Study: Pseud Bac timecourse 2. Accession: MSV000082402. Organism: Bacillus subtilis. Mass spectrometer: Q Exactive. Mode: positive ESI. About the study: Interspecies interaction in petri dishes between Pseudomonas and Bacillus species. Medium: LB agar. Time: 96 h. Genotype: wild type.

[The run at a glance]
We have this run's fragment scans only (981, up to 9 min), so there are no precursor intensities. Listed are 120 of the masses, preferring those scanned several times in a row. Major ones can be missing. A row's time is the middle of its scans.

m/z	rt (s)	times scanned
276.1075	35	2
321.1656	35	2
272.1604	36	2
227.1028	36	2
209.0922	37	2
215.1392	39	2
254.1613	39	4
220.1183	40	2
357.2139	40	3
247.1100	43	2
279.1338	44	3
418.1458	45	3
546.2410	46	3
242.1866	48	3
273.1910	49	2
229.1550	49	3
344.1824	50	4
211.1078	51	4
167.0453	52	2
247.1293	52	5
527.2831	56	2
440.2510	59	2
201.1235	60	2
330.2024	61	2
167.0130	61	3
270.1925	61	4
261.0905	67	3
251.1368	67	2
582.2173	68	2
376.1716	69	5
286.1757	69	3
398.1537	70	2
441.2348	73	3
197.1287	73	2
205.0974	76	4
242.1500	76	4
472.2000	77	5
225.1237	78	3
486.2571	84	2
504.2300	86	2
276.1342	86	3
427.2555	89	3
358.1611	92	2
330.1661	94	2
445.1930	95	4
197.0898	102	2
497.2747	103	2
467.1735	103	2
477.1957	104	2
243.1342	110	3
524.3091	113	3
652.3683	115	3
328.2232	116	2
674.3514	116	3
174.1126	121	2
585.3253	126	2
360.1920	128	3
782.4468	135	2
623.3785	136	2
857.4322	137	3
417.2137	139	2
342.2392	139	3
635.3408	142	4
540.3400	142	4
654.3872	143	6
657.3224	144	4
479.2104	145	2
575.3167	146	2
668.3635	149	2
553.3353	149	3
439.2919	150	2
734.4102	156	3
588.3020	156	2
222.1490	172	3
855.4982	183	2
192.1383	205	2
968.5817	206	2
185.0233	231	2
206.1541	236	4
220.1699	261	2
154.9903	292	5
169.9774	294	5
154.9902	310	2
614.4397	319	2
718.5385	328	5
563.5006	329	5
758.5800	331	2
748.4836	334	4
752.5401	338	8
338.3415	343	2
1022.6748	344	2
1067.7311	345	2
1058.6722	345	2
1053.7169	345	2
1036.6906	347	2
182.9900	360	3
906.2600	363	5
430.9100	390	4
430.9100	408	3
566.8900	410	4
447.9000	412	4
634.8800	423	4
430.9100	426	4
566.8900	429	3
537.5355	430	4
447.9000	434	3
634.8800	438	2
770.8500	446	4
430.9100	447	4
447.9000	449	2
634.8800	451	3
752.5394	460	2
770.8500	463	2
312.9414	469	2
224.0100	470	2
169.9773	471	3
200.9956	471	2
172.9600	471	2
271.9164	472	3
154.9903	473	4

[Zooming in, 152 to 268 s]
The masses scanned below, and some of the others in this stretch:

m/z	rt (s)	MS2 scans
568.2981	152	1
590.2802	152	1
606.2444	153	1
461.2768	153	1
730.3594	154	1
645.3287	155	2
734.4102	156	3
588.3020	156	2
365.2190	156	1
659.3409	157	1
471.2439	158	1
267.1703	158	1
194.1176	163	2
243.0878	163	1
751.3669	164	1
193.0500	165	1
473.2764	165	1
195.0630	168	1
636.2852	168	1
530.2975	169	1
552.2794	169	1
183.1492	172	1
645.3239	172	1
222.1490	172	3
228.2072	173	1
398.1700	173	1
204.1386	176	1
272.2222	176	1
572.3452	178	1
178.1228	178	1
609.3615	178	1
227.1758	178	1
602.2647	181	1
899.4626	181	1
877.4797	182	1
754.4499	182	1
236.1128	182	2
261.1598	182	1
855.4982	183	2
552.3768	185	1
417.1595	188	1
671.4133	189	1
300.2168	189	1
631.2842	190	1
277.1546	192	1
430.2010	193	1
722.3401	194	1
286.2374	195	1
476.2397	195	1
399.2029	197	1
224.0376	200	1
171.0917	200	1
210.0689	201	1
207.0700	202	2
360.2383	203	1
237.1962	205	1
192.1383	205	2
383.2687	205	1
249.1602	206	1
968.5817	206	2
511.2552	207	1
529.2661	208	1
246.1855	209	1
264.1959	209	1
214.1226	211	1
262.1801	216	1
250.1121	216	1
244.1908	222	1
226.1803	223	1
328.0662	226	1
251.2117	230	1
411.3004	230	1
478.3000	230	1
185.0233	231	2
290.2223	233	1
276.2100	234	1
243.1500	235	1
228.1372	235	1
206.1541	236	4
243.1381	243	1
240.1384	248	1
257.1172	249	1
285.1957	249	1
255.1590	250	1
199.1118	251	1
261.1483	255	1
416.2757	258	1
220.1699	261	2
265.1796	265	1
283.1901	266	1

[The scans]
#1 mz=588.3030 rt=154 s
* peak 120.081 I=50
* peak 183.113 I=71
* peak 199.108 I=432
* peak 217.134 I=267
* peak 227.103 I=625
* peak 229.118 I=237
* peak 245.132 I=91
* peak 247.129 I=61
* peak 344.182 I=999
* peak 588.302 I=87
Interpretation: C29H42N5O8+; most likely C29H41N5O8 as [M+H]+. No structure assigned.
Fragment ions: m/z 588.302 C29H42N5O8+ (precursor); m/z 344.182 C15H26N3O6+; m/z 247.129 C10H19N2O5+; m/z 245.132 C19H17+; m/z 229.118 C10H17N2O4+; m/z 227.103 C10H15N2O4+; m/z 217.134 C13H17N2O+; m/z 199.108 C9H15N2O3+; m/z 183.113 C9H15N2O2+; m/z 120.081 C8H10N+
Chance of each structure for C29H41N5O8 [M+H]+: CC(C)C(NC(=O)C(CCC(=O)O)NC(=O)C1CCCN1C(=O)C(Cc1ccccc1)NC(=O)C1CCCN1)C(=O)O (in silico) 0.18; CC(C)C(NC(=O)C(CCC(=O)O)NC(=O)C1CCCN1C(=O)C1CCCN1C(=O)C(N)Cc1ccccc1)C(=O)O (in silico) 0.03; none of these 0.79

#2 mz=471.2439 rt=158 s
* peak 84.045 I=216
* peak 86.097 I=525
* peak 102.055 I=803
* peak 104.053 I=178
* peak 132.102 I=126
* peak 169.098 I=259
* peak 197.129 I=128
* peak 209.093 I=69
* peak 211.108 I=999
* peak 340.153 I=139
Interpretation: Tentative composition C21H35N4O8+.
Fragment ions: m/z 211.108 C10H15N2O3+; m/z 197.129 C10H17N2O2+; m/z 169.098 C8H13N2O2+; m/z 132.102 C6H14NO2+; m/z 102.055 C4H8NO2+; m/z 86.097 C5H12N+; m/z 84.045 C4H6NO+

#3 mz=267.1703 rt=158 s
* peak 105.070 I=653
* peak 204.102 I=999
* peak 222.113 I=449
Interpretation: Tentative composition C14H23N2O3+.
Fragment ions: m/z 222.113 C12H16NO3+ (loss of C2H7N); m/z 204.102 C12H14NO2+; m/z 105.070 C8H9+ (loss of C6H14N2O3)
Chance of each structure for C14H19NO3 [M+NH4]+: ethyl 4-oxo-4-(2-phenylethylamino)butanoate, CCOC(=O)CCC(=O)NCCc1ccccc1 0.08; 6-oxo-6-(2-phenylethylamino)hexanoic acid, O=C(O)CCCCC(=O)NCCc1ccccc1 (in silico) 0.03; none of these 0.89

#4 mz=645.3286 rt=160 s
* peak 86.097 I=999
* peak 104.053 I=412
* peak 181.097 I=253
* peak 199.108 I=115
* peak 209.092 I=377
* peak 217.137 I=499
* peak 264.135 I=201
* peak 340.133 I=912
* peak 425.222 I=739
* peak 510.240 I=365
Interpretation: C28H49N6O9S+; most likely C28H48N6O9S as [M+H]+. No structure assigned.
Fragment ions: m/z 264.135 C13H18N3O3+; m/z 217.137 C10H21N2OS+; m/z 209.092 C10H13N2O3+; m/z 199.108 C9H15N2O3+; m/z 181.097 C9H13N2O2+; m/z 104.053 C4H10NS+; m/z 86.097 C5H12N+

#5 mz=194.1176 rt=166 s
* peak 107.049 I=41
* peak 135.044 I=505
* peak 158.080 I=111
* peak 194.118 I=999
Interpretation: Composition C11H16NO2+; not identified further.
Fragment ions: m/z 194.118 C11H16NO2+ (precursor); m/z 135.044 C8H7O2+ (loss of C3H9N); m/z 107.049 C7H7O+ (loss of C4H9NO)

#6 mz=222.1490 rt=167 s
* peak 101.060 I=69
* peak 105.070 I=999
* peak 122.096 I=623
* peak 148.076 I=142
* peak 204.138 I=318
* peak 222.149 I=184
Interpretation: Composition C13H20NO2+; not identified further. Class: Fatty Acyls.
Fragment ions: m/z 222.149 C13H20NO2+ (precursor); m/z 204.138 C13H18NO+ (loss of H2O); m/z 148.076 C9H10NO+ (loss of C4H10O); m/z 122.096 C8H12N+ (loss of C5H8O2); m/z 105.070 C8H9+ (loss of C5H11NO2); m/z 101.060 C5H9O2+ (loss of C8H11N)

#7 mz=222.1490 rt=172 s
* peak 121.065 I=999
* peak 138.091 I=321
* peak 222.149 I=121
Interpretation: Composition C13H20NO2+; not identified further. Class: Phenols.
Fragment ions: m/z 222.149 C13H20NO2+ (precursor); m/z 138.091 C8H12NO+ (loss of C5H8O); m/z 121.065 C8H9O+ (loss of C5H11NO)

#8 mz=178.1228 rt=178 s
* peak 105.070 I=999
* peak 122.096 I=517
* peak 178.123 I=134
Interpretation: Likely N-Phenethylpropionamide, CCC(=O)NCCc1ccccc1 (C11H15NO, [M+H]+).
Fragment ions: m/z 178.123 C11H16NO+ (precursor); m/z 122.096 C8H12N+ (loss of C3H4O); m/z 105.070 C8H9+ (loss of C3H7NO)
Chance of each structure for C11H15NO [M+H]+: N-Phenethylpropionamide, CCC(=O)NCCc1ccccc1 0.77; none of these 0.23

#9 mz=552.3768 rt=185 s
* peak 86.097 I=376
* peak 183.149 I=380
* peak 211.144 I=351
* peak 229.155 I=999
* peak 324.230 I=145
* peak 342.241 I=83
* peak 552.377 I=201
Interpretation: C28H50N5O6+; most likely C28H49N5O6 as [M+H]+. No structure assigned.
Fragment ions: m/z 552.377 C28H50N5O6+ (precursor); m/z 229.155 C11H21N2O3+; m/z 211.144 C11H19N2O2+; m/z 183.149 C10H19N2O+; m/z 86.097 C5H12N+
Chance of each structure for C28H49N5O6 [M+H]+: CC(C)CC(N)C(=O)N1CCCC1C(=O)NC(CC(C)C)C(=O)N1CCCC1C(=O)NC(CC(C)C)C(=O)O 0.33; CCC(C)C(N)C(=O)N1CCCC1C(=O)NC(C(=O)N1CCCC1C(=O)NC(C(=O)O)C(C)CC)C(C)CC (in silico) 0.10; none of these 0.57

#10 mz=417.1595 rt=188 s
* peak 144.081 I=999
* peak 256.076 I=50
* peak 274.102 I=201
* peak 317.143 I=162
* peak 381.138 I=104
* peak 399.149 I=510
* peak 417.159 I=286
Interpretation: C20H25N4O4S+; most likely C20H24N4O4S as [M+H]+. No structure assigned.
Fragment ions: m/z 417.159 C20H25N4O4S+ (precursor); m/z 399.149 C20H23N4O3S+ (loss of H2O); m/z 381.138 C20H21N4O2S+ (loss of 2 H2O); m/z 317.143 C16H21N4OS+ (loss of C4H4O3); m/z 144.081 C10H10N+

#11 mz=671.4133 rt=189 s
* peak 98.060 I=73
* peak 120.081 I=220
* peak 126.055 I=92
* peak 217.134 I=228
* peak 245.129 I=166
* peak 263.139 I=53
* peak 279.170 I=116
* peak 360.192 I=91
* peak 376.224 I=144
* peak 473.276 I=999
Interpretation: C35H55N6O7+; most likely C35H54N6O7 as [M+H]+. No structure assigned. Class: Polypeptides.
Fragment ions: m/z 473.276 C25H37N4O5+ (loss of C10H18N2O2); m/z 376.224 C20H30N3O4+; m/z 360.192 C19H26N3O4+; m/z 279.170 C15H23N2O3+; m/z 263.139 C14H19N2O3+; m/z 245.129 C14H17N2O2+; m/z 217.134 C13H17N2O+; m/z 126.055 C6H8NO2+; m/z 120.081 C8H10N+; m/z 98.060 C5H8NO+
Chance of each structure for C35H54N6O7 [M+H]+: CC(C)CC(NC(=O)C(Cc1ccccc1)NC(=O)C1CCCN1C(=O)C1CCCN1C(=O)C(NC(=O)C(N)C(C)C)C(C)C)C(=O)O 0.47; CCC(C)C(NC(=O)C(Cc1ccccc1)NC(=O)C1CCCN1C(=O)C1CCCN1C(=O)C(NC(=O)C(N)C(C)C)C(C)C)C(=O)O (in silico) 0.03; none of these 0.50

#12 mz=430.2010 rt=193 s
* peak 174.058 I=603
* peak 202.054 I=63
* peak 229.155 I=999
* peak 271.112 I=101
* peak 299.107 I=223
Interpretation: C19H32N3O6S+; most likely C19H31N3O6S as [M+H]+. No structure assigned.
Fragment ions: m/z 299.107 C13H19N2O4S+ (loss of C6H13NO2); m/z 271.112 C12H19N2O3S+ (loss of C7H13NO3); m/z 229.155 C11H21N2O3+; m/z 202.054 C8H12NO3S+; m/z 174.058 C7H12NO2S+

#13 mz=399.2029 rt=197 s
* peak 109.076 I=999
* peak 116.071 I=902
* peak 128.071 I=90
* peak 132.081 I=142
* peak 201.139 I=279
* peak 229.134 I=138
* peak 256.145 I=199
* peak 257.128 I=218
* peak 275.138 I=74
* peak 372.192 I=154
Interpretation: C21H27N4O4+; most likely C21H26N4O4 as [M+H]+. No structure assigned. Class: Carboxylic acids and derivatives.
Fragment ions: m/z 372.192 C20H26N3O4+ (loss of HCN); m/z 275.138 C15H19N2O3+ (loss of C6H8N2O); m/z 257.128 C15H17N2O2+ (loss of C6H10N2O2); m/z 256.145 C15H18N3O+ (loss of C6H9NO3); m/z 229.134 C14H17N2O+ (loss of C7H10N2O3); m/z 201.139 C13H17N2+ (loss of C8H10N2O4); m/z 132.081 C9H10N+; m/z 128.071 C6H10NO2+; m/z 116.071 C5H10NO2+; m/z 109.076 C6H9N2+
Chance of each structure for C21H26N4O4 [M+H]+: N#CCN1CCCC1C(=O)NC(Cc1ccccc1)C(=O)N1CCCC1C(=O)O (in silico) 0.17; none of these 0.83

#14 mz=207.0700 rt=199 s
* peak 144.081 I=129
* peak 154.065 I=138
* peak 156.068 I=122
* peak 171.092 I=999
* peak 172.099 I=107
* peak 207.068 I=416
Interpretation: C11H12ClN2+; most likely C11H11ClN2 as [M+H]+. No structure assigned.
Fragment ions: m/z 207.068 C11H12ClN2+ (precursor); m/z 172.099 C11H12N2+•; m/z 171.092 C11H11N2+ (loss of HCl); m/z 144.081 C10H10N+ (loss of CH2ClN)

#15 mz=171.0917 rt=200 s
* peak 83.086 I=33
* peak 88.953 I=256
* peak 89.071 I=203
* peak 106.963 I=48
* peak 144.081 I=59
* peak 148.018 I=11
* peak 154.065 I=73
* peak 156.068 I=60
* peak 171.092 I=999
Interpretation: Tentative composition C11H11N2+. May be an in-source fragment.

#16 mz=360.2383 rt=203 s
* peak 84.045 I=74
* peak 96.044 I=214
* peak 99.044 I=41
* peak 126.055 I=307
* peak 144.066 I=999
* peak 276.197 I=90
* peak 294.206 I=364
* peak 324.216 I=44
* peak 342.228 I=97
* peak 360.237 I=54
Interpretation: Composition C18H34NO6+; not identified further.
Fragment ions: m/z 360.237 C18H34NO6+ (precursor); m/z 342.228 C18H32NO5+ (loss of H2O); m/z 324.216 C18H30NO4+ (loss of 2 H2O); m/z 294.206 C17H28NO3+; m/z 276.197 C17H26NO2+; m/z 144.066 C6H10NO3+; m/z 126.055 C6H8NO2+; m/z 99.044 C5H7O2+; m/z 96.044 C5H6NO+; m/z 84.045 C4H6NO+

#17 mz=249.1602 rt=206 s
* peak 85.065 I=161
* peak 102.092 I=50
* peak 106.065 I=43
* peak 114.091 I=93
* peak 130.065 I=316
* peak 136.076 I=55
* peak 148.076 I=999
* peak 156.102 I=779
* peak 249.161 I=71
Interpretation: C14H21N2O2+; most likely C14H20N2O2 as [M+H]+. No structure assigned. Class: Organooxygen compounds.
Fragment ions: m/z 249.161 C14H21N2O2+ (precursor); m/z 156.102 C8H14NO2+ (loss of C6H7N); m/z 148.076 C9H10NO+ (loss of C5H11NO); m/z 136.076 C8H10NO+ (loss of C6H11NO); m/z 130.065 C9H8N+ (loss of C5H13NO2); m/z 114.091 C6H12NO+ (loss of C8H9NO); m/z 106.065 C7H8N+ (loss of C7H13NO2); m/z 102.092 C5H12NO+ (loss of C9H9NO); m/z 85.065 C5H9O+ (loss of C9H12N2O)

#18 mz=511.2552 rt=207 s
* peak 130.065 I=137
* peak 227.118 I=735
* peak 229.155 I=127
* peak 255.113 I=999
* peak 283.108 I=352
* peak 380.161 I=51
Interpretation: C27H35N4O6+; most likely C27H34N4O6 as [M+H]+. No structure assigned.
Fragment ions: m/z 380.161 C21H22N3O4+ (loss of C6H13NO2); m/z 283.108 C16H15N2O3+; m/z 255.113 C15H15N2O2+; m/z 229.155 C11H21N2O3+; m/z 227.118 C14H15N2O+; m/z 130.065 C9H8N+

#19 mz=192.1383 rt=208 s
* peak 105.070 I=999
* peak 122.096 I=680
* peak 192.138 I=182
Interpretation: C12H18NO+; most likely C12H17NO as [M+H]+. No structure assigned.
Fragment ions: m/z 192.138 C12H18NO+ (precursor); m/z 122.096 C8H12N+ (loss of C4H6O); m/z 105.070 C8H9+ (loss of C4H9NO)
Chance of each structure for C12H17NO [M+H]+: N-Phenethylisobutyramide, CC(C)C(=O)NCCc1ccccc1 0.12; C4 0 N-Acyl 2-phenylethylamine, CCCC(=O)NCCc1ccccc1 0.05; none of these 0.83

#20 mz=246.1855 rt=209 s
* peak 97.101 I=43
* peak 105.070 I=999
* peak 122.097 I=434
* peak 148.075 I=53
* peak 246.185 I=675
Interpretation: Composition C16H24NO+; not identified further.
Fragment ions: m/z 246.185 C16H24NO+ (precursor); m/z 148.075 C9H10NO+ (loss of C7H14); m/z 122.097 C8H12N+ (loss of C8H12O); m/z 105.070 C8H9+ (loss of C8H15NO); m/z 97.101 C7H13+ (loss of C9H11NO)

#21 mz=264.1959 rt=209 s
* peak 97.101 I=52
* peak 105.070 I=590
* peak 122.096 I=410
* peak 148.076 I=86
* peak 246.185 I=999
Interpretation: C16H26NO2+; most likely C16H25NO2 as [M+H]+. No structure assigned.
Fragment ions: m/z 246.185 C16H24NO+ (loss of H2O); m/z 148.076 C9H10NO+ (loss of C7H16O); m/z 122.096 C8H12N+ (loss of C8H14O2); m/z 105.070 C8H9+ (loss of C8H17NO2); m/z 97.101 C7H13+ (loss of C9H13NO2)
Chance of each structure for C16H25NO2 [M+H]+: CCCCCC(O)CC(=O)NCCc1ccccc1 (in silico) 0.19; none of these 0.81

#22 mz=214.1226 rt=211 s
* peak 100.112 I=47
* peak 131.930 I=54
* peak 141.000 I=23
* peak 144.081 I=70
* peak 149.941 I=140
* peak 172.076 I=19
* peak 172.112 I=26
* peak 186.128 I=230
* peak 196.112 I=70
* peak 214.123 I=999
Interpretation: Composition C14H16NO+; not identified further.
Fragment ions: m/z 214.123 C14H16NO+ (precursor); m/z 196.112 C14H14N+ (loss of H2O); m/z 186.128 C13H16N+ (loss of CO); m/z 172.112 C12H14N+ (loss of C2H2O); m/z 172.076 C11H10NO+ (loss of C3H6); m/z 144.081 C10H10N+ (loss of C4H6O)

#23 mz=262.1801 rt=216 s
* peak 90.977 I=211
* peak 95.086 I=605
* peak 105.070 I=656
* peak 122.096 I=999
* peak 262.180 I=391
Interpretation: C16H24NO2+; most likely C16H23NO2 as [M+H]+. No structure assigned.
Fragment ions: m/z 262.180 C16H24NO2+ (precursor); m/z 122.096 C8H12N+ (loss of C8H12O2); m/z 105.070 C8H9+ (loss of C8H15NO2); m/z 95.086 C7H11+ (loss of C9H13NO2)

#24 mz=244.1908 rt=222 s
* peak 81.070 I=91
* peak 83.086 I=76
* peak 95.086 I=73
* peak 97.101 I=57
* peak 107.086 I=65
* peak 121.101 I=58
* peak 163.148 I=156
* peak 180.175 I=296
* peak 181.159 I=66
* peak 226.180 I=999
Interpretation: C13H26NO3+; most likely C13H25NO3 as [M+H]+. No structure assigned. Class: Fatty Acyls.
Fragment ions: m/z 226.180 C13H24NO2+ (loss of H2O); m/z 181.159 C12H21O+ (loss of CH5NO2); m/z 180.175 C12H22N+ (loss of CH2O2 + H2O); m/z 163.148 C12H19+; m/z 121.101 C9H13+; m/z 107.086 C8H11+; m/z 97.101 C7H13+ (loss of C6H13NO3); m/z 95.086 C7H11+ (loss of C6H15NO3); m/z 83.086 C6H11+ (loss of C7H15NO3); m/z 81.070 C6H9+ (loss of C7H17NO3)
Chance of each structure for C13H25NO3 [M+H]+: 13-amino-13-oxotridecanoic acid, NC(=O)CCCCCCCCCCCC(=O)O (in silico) 0.21; none of these 0.79

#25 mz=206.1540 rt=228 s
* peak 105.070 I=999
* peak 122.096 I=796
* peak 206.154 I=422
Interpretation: Composition C13H20NO+; not identified further. Class: Fatty Acyls.
Fragment ions: m/z 206.154 C13H20NO+ (precursor); m/z 122.096 C8H12N+ (loss of C5H8O); m/z 105.070 C8H9+ (loss of C5H11NO)

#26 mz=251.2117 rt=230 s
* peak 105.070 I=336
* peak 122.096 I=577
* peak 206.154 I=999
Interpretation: Composition C15H27N2O+; not identified further.
Fragment ions: m/z 206.154 C13H20NO+ (loss of C2H7N); m/z 122.096 C8H12N+ (loss of C7H15NO); m/z 105.070 C8H9+ (loss of C7H18N2O)

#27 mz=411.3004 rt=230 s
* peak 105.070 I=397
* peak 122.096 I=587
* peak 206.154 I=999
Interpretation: C26H39N2O2+; most likely C13H19NO as [2M+H]+. No structure assigned. This ion alone may not settle the call.
Fragment ions: m/z 206.154 C13H20NO+; m/z 122.096 C8H12N+; m/z 105.070 C8H9+

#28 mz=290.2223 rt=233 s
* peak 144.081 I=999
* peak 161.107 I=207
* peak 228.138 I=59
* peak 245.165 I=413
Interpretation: C17H28N3O+; most likely C17H24N2O as [M+NH4]+. No structure assigned. Class: Indoles and derivatives.
Fragment ions: m/z 245.165 C15H21N2O+ (loss of C2H7N); m/z 161.107 C10H13N2+ (loss of C7H15NO); m/z 144.081 C10H10N+ (loss of C7H18N2O)
Chance of each structure for C17H24N2O [M+NH4]+: C7:0 Tryptamine, CCCCCCC(=O)NCCc1c[nH]c2ccccc12 (in silico) 0.15; none of these 0.85

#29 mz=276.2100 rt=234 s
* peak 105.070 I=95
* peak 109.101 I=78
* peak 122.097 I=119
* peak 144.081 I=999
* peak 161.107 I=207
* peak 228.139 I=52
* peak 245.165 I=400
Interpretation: No confident match or formula.

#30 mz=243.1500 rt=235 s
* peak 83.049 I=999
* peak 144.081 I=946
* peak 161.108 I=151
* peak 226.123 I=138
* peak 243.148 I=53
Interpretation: C15H19N2O+; most likely C15H18N2O as [M+H]+. No structure assigned.
Fragment ions: m/z 243.148 C15H19N2O+ (precursor); m/z 226.123 C15H16NO+ (loss of NH3); m/z 161.108 C10H13N2+ (loss of C5H6O); m/z 144.081 C10H10N+ (loss of C5H9NO); m/z 83.049 C5H7O+ (loss of C10H12N2)
Chance of each structure for C15H18N2O [M+H]+: N-[2-(1H-indol-3-yl)ethyl]-3-methylbut-2-enamide, CC(C)=CC(=O)NCCc1c[nH]c2ccccc12 0.44; CC1CC1C(=O)NCCc1ccc2[nH]ccc2c1 0.04; none of these 0.52

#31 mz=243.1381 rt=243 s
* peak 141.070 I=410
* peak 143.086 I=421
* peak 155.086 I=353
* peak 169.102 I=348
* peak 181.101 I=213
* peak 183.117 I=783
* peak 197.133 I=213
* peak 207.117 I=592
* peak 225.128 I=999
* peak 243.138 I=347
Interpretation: Composition C16H19O2+; not identified further.
Fragment ions: m/z 243.138 C16H19O2+ (precursor); m/z 225.128 C16H17O+ (loss of H2O); m/z 207.117 C16H15+ (loss of 2 H2O); m/z 197.133 C15H17+ (loss of CH2O2); m/z 183.117 C14H15+ (loss of C2H4O2); m/z 181.101 C14H13+ (loss of C2H6O2); m/z 169.102 C13H13+ (loss of C3H6O2); m/z 155.086 C12H11+ (loss of C4H8O2); m/z 143.086 C11H11+ (loss of C5H8O2); m/z 141.070 C11H9+ (loss of C5H10O2)

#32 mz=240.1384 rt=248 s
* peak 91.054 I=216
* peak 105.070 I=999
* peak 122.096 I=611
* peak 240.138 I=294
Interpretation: Composition C16H18NO+; not identified further.
Fragment ions: m/z 240.138 C16H18NO+ (precursor); m/z 122.096 C8H12N+ (loss of C8H6O); m/z 105.070 C8H9+ (loss of C8H9NO); m/z 91.054 C7H7+ (loss of C9H11NO)

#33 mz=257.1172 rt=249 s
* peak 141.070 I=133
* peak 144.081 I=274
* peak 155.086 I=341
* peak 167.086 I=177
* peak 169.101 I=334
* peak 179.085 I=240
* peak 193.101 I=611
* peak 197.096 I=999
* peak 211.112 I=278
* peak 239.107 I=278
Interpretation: Composition C16H17O3+; not identified further.
Fragment ions: m/z 239.107 C16H15O2+ (loss of H2O); m/z 211.112 C15H15O+ (loss of CH2O2); m/z 197.096 C14H13O+ (loss of C2H4O2); m/z 193.101 C15H13+ (loss of CH2O2 + H2O); m/z 179.085 C14H11+ (loss of C2H6O3); m/z 169.101 C13H13+ (loss of C3H4O3); m/z 167.086 C13H11+ (loss of C3H6O3); m/z 155.086 C12H11+ (loss of C4H6O3); m/z 141.070 C11H9+ (loss of C5H8O3)

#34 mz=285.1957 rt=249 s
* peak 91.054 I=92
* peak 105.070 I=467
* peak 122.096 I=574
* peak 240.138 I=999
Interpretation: Tentative composition C18H25N2O+.
Fragment ions: m/z 240.138 C16H18NO+ (loss of C2H7N); m/z 122.096 C8H12N+ (loss of C10H13NO); m/z 105.070 C8H9+ (loss of C10H16N2O); m/z 91.054 C7H7+ (loss of C11H18N2O)

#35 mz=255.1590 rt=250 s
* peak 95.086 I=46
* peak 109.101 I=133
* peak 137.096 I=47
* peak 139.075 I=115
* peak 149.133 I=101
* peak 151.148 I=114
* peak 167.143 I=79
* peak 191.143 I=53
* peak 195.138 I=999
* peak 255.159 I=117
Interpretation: Composition C14H23O4+; not identified further.
Fragment ions: m/z 255.159 C14H23O4+ (precursor); m/z 195.138 C12H19O2+ (loss of C2H4O2); m/z 191.143 C13H19O+ (loss of CH2O2 + H2O); m/z 167.143 C11H19O+ (loss of C3H4O3); m/z 151.148 C11H19+ (loss of C3H4O4); m/z 149.133 C11H17+ (loss of C3H6O4); m/z 139.075 C8H11O2+ (loss of C6H12O2); m/z 137.096 C9H13O+ (loss of C5H10O3); m/z 109.101 C8H13+ (loss of C6H10O4); m/z 95.086 C7H11+ (loss of C7H12O4)

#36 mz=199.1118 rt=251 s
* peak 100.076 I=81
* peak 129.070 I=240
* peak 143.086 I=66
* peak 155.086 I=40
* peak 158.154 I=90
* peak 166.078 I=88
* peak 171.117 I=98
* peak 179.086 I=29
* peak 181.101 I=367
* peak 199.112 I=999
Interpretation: Composition C14H15O+; not identified further.
Fragment ions: m/z 199.112 C14H15O+ (precursor); m/z 181.101 C14H13+ (loss of H2O); m/z 171.117 C13H15+ (loss of CO); m/z 166.078 C13H10+•; m/z 155.086 C12H11+ (loss of C2H4O); m/z 143.086 C11H11+ (loss of C3H4O); m/z 129.070 C10H9+ (loss of C4H6O)

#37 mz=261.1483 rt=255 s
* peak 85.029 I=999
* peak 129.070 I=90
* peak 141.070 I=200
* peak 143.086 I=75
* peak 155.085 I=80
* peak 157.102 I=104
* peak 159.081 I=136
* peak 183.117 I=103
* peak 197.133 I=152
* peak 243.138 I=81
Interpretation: Composition C16H21O3+; not identified further.
Fragment ions: m/z 243.138 C16H19O2+ (loss of H2O); m/z 197.133 C15H17+ (loss of CH2O2 + H2O); m/z 183.117 C14H15+ (loss of C2H6O3); m/z 159.081 C11H11O+ (loss of C5H10O2); m/z 157.102 C12H13+ (loss of C4H8O3); m/z 155.085 C12H11+ (loss of C4H10O3); m/z 143.086 C11H11+ (loss of C5H10O3); m/z 141.070 C11H9+ (loss of C5H12O3); m/z 129.070 C10H9+ (loss of C6H12O3); m/z 85.029 C4H5O2+ (loss of C12H16O)

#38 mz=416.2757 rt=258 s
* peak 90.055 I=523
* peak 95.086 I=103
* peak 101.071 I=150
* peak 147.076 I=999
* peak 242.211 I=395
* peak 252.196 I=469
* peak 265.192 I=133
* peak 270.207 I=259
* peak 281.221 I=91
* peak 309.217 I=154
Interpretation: C20H38N3O6+; most likely C20H37N3O6 as [M+H]+. No structure assigned.
Fragment ions: m/z 309.217 C17H29N2O3+ (loss of C3H9NO3); m/z 281.221 C16H29N2O2+ (loss of C4H9NO4); m/z 270.207 C15H28NO3+ (loss of C5H10N2O3); m/z 265.192 C15H25N2O2+ (loss of C5H13NO4); m/z 252.196 C15H26NO2+ (loss of C5H12N2O4); m/z 242.211 C14H28NO2+ (loss of C6H10N2O4); m/z 147.076 C5H11N2O3+; m/z 101.071 C4H9N2O+; m/z 95.086 C7H11+; m/z 90.055 C3H8NO2+

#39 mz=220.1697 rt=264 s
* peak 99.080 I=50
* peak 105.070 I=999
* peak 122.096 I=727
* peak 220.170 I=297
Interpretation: C14H22NO+; most likely C14H21NO as [M+H]+. No structure assigned.
Fragment ions: m/z 220.170 C14H22NO+ (precursor); m/z 122.096 C8H12N+ (loss of C6H10O); m/z 105.070 C8H9+ (loss of C6H13NO); m/z 99.080 C6H11O+ (loss of C8H11N)
Chance of each structure for C14H21NO [M+H]+: 3-methyl-N-(2-phenylethyl)pentanamide, CCC(C)CC(=O)NCCc1ccccc1 0.13; Phenylethylamide 219.2, CCCCCC(=O)NCCc1ccccc1 0.09; none of these 0.78

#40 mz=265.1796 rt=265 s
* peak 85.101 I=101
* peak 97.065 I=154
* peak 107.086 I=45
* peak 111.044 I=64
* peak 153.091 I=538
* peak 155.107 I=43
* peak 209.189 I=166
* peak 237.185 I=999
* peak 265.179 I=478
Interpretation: Composition C16H25O3+; not identified further.
Fragment ions: m/z 265.179 C16H25O3+ (precursor); m/z 237.185 C15H25O2+ (loss of CO); m/z 209.189 C14H25O+ (loss of C2O2); m/z 155.107 C9H15O2+ (loss of C7H10O); m/z 153.091 C9H13O2+ (loss of C7H12O); m/z 111.044 C6H7O2+ (loss of C10H18O); m/z 107.086 C8H11+ (loss of C8H14O3); m/z 97.065 C6H9O+ (loss of C10H16O2); m/z 85.101 C6H13+ (loss of C10H12O3)

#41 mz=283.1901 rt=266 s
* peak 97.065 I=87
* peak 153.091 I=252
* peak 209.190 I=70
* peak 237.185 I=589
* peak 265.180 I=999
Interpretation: C16H27O4+; most likely C16H26O4 as [M+H]+. No structure assigned.
Fragment ions: m/z 265.180 C16H25O3+ (loss of H2O); m/z 237.185 C15H25O2+ (loss of CH2O2); m/z 209.190 C14H25O+ (loss of C2H2O3); m/z 153.091 C9H13O2+ (loss of C7H14O2); m/z 97.065 C6H9O+ (loss of C10H18O3)

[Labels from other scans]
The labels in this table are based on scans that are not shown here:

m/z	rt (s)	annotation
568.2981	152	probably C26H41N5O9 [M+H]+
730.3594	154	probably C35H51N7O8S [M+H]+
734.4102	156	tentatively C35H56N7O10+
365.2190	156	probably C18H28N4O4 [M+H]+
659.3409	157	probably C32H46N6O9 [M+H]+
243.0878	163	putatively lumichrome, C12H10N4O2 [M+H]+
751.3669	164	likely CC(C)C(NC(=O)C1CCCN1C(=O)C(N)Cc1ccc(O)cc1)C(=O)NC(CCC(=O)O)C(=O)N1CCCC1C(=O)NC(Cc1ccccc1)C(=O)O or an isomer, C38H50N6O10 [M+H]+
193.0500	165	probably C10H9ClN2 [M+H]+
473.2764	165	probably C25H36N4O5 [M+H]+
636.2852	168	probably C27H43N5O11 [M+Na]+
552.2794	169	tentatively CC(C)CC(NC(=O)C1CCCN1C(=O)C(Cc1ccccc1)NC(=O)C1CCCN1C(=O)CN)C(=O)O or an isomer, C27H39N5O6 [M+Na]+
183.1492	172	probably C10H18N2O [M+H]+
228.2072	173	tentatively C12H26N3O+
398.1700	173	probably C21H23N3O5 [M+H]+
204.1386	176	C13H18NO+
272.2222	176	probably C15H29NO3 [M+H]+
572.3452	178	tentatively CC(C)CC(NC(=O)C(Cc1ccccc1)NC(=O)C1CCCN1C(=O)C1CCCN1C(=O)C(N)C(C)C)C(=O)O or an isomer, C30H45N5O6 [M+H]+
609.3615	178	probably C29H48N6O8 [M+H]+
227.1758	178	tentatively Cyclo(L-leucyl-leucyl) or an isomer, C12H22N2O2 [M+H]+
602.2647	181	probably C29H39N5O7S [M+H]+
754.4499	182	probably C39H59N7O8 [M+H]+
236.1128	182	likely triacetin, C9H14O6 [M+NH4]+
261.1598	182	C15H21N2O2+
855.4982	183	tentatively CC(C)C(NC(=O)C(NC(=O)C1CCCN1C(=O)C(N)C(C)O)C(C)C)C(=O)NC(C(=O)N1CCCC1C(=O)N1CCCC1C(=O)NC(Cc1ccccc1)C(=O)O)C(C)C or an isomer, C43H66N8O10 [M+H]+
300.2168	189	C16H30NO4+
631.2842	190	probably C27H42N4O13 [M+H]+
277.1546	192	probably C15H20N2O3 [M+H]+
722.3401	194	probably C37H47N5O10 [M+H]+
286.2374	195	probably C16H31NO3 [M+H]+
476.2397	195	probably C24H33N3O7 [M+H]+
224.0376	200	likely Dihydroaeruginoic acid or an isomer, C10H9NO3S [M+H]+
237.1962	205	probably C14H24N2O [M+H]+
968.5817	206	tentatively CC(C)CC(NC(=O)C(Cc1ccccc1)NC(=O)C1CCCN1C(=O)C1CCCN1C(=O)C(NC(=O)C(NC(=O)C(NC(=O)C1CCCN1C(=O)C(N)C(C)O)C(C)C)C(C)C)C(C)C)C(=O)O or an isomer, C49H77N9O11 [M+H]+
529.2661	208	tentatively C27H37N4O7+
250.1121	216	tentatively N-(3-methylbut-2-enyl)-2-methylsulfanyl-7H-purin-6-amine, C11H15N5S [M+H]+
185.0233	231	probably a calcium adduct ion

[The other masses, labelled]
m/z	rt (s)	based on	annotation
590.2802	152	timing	probably [M+Na]+ of the molecule that gives 568.2981 (C26H41N5O9)
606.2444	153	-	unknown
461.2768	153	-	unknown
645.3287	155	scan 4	probably C28H48N6O9S [M+H]+
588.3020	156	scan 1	probably C29H41N5O8 [M+H]+
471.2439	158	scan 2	tentatively C21H35N4O8+
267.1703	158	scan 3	tentatively C14H23N2O3+
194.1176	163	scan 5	C11H16NO2+
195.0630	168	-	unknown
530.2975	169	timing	probably [M+H]+ of the molecule that gives 552.2794 (C27H39N5O6)
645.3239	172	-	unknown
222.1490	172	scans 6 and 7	C13H20NO2+
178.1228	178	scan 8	likely N-Phenethylpropionamide, C11H15NO [M+H]+
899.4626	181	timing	probably [M+2Na-H]+ of the molecule that gives 855.4982 (C43H66N8O10)
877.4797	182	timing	probably [M+Na]+ of the molecule that gives 855.4982 (C43H66N8O10)
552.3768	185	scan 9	probably C28H49N5O6 [M+H]+
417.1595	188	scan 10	probably C20H24N4O4S [M+H]+
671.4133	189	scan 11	probably C35H54N6O7 [M+H]+
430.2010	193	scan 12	probably C19H31N3O6S [M+H]+
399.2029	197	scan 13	probably C21H26N4O4 [M+H]+
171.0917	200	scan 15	tentatively C11H11N2+
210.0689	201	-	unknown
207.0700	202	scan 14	probably C11H11ClN2 [M+H]+
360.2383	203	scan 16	C18H34NO6+
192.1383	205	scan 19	probably C12H17NO [M+H]+
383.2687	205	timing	probably [2M+H]+ of the molecule that gives 192.1383 (C12H17NO)
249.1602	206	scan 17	probably C14H20N2O2 [M+H]+
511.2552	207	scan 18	probably C27H34N4O6 [M+H]+
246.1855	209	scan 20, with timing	probably [M+H-H2O]+ of the molecule that gives 264.1959 (C16H25NO2)
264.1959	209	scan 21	probably C16H25NO2 [M+H]+
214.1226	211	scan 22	C14H16NO+
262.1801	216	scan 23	probably C16H23NO2 [M+H]+
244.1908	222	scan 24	probably C13H25NO3 [M+H]+
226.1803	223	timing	probably [M+H-H2O]+ of the molecule that gives 244.1908 (C13H25NO3)
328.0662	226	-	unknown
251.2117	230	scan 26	C15H27N2O+
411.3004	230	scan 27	probably C13H19NO [2M+H]+
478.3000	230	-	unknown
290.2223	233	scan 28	probably C17H24N2O [M+NH4]+
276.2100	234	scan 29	unknown
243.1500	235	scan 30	probably C15H18N2O [M+H]+
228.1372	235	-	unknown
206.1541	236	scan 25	C13H20NO+
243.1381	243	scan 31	C16H19O2+
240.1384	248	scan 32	C16H18NO+
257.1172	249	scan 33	C16H17O3+
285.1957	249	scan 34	tentatively C18H25N2O+
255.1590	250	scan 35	C14H23O4+
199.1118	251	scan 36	C14H15O+
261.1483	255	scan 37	C16H21O3+
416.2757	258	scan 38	probably C20H37N3O6 [M+H]+
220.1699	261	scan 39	probably C14H21NO [M+H]+
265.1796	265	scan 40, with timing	probably [M+H-H2O]+ of the molecule that gives 283.1901 (C16H26O4)
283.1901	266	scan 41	probably C16H26O4 [M+H]+

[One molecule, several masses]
- At 152 s, 2 masses probably come from one molecule, C26H41N5O9: 568.2981 [M+H]+ and 590.2802 [M+Na]+.
- At 169 s, 2 masses probably come from one molecule, tentatively CC(C)CC(NC(=O)C1CCCN1C(=O)C(Cc1ccccc1)NC(=O)C1CCCN1C(=O)CN)C(=O)O or an isomer (C27H39N5O6): 552.2794 [M+Na]+ and 530.2975 [M+H]+.
- At 183 s, 3 masses probably come from one molecule, tentatively CC(C)C(NC(=O)C(NC(=O)C1CCCN1C(=O)C(N)C(C)O)C(C)C)C(=O)NC(C(=O)N1CCCC1C(=O)N1CCCC1C(=O)NC(Cc1ccccc1)C(=O)O)C(C)C or an isomer (C43H66N8O10): 855.4982 [M+H]+, 877.4797 [M+Na]+ and 899.4626 [M+2Na-H]+.
- At 205 s, 2 masses probably come from one molecule, C12H17NO: 192.1383 [M+H]+ and 383.2687 [2M+H]+.
- At 209 s, 2 masses probably come from one molecule, C16H25NO2: 264.1959 [M+H]+ and 246.1855 [M+H-H2O]+.
- At 222 s, 2 masses probably come from one molecule, C13H25NO3: 244.1908 [M+H]+ and 226.1803 [M+H-H2O]+.
- At 266 s, 2 masses probably come from one molecule, C16H26O4: 283.1901 [M+H]+ and 265.1796 [M+H-H2O]+.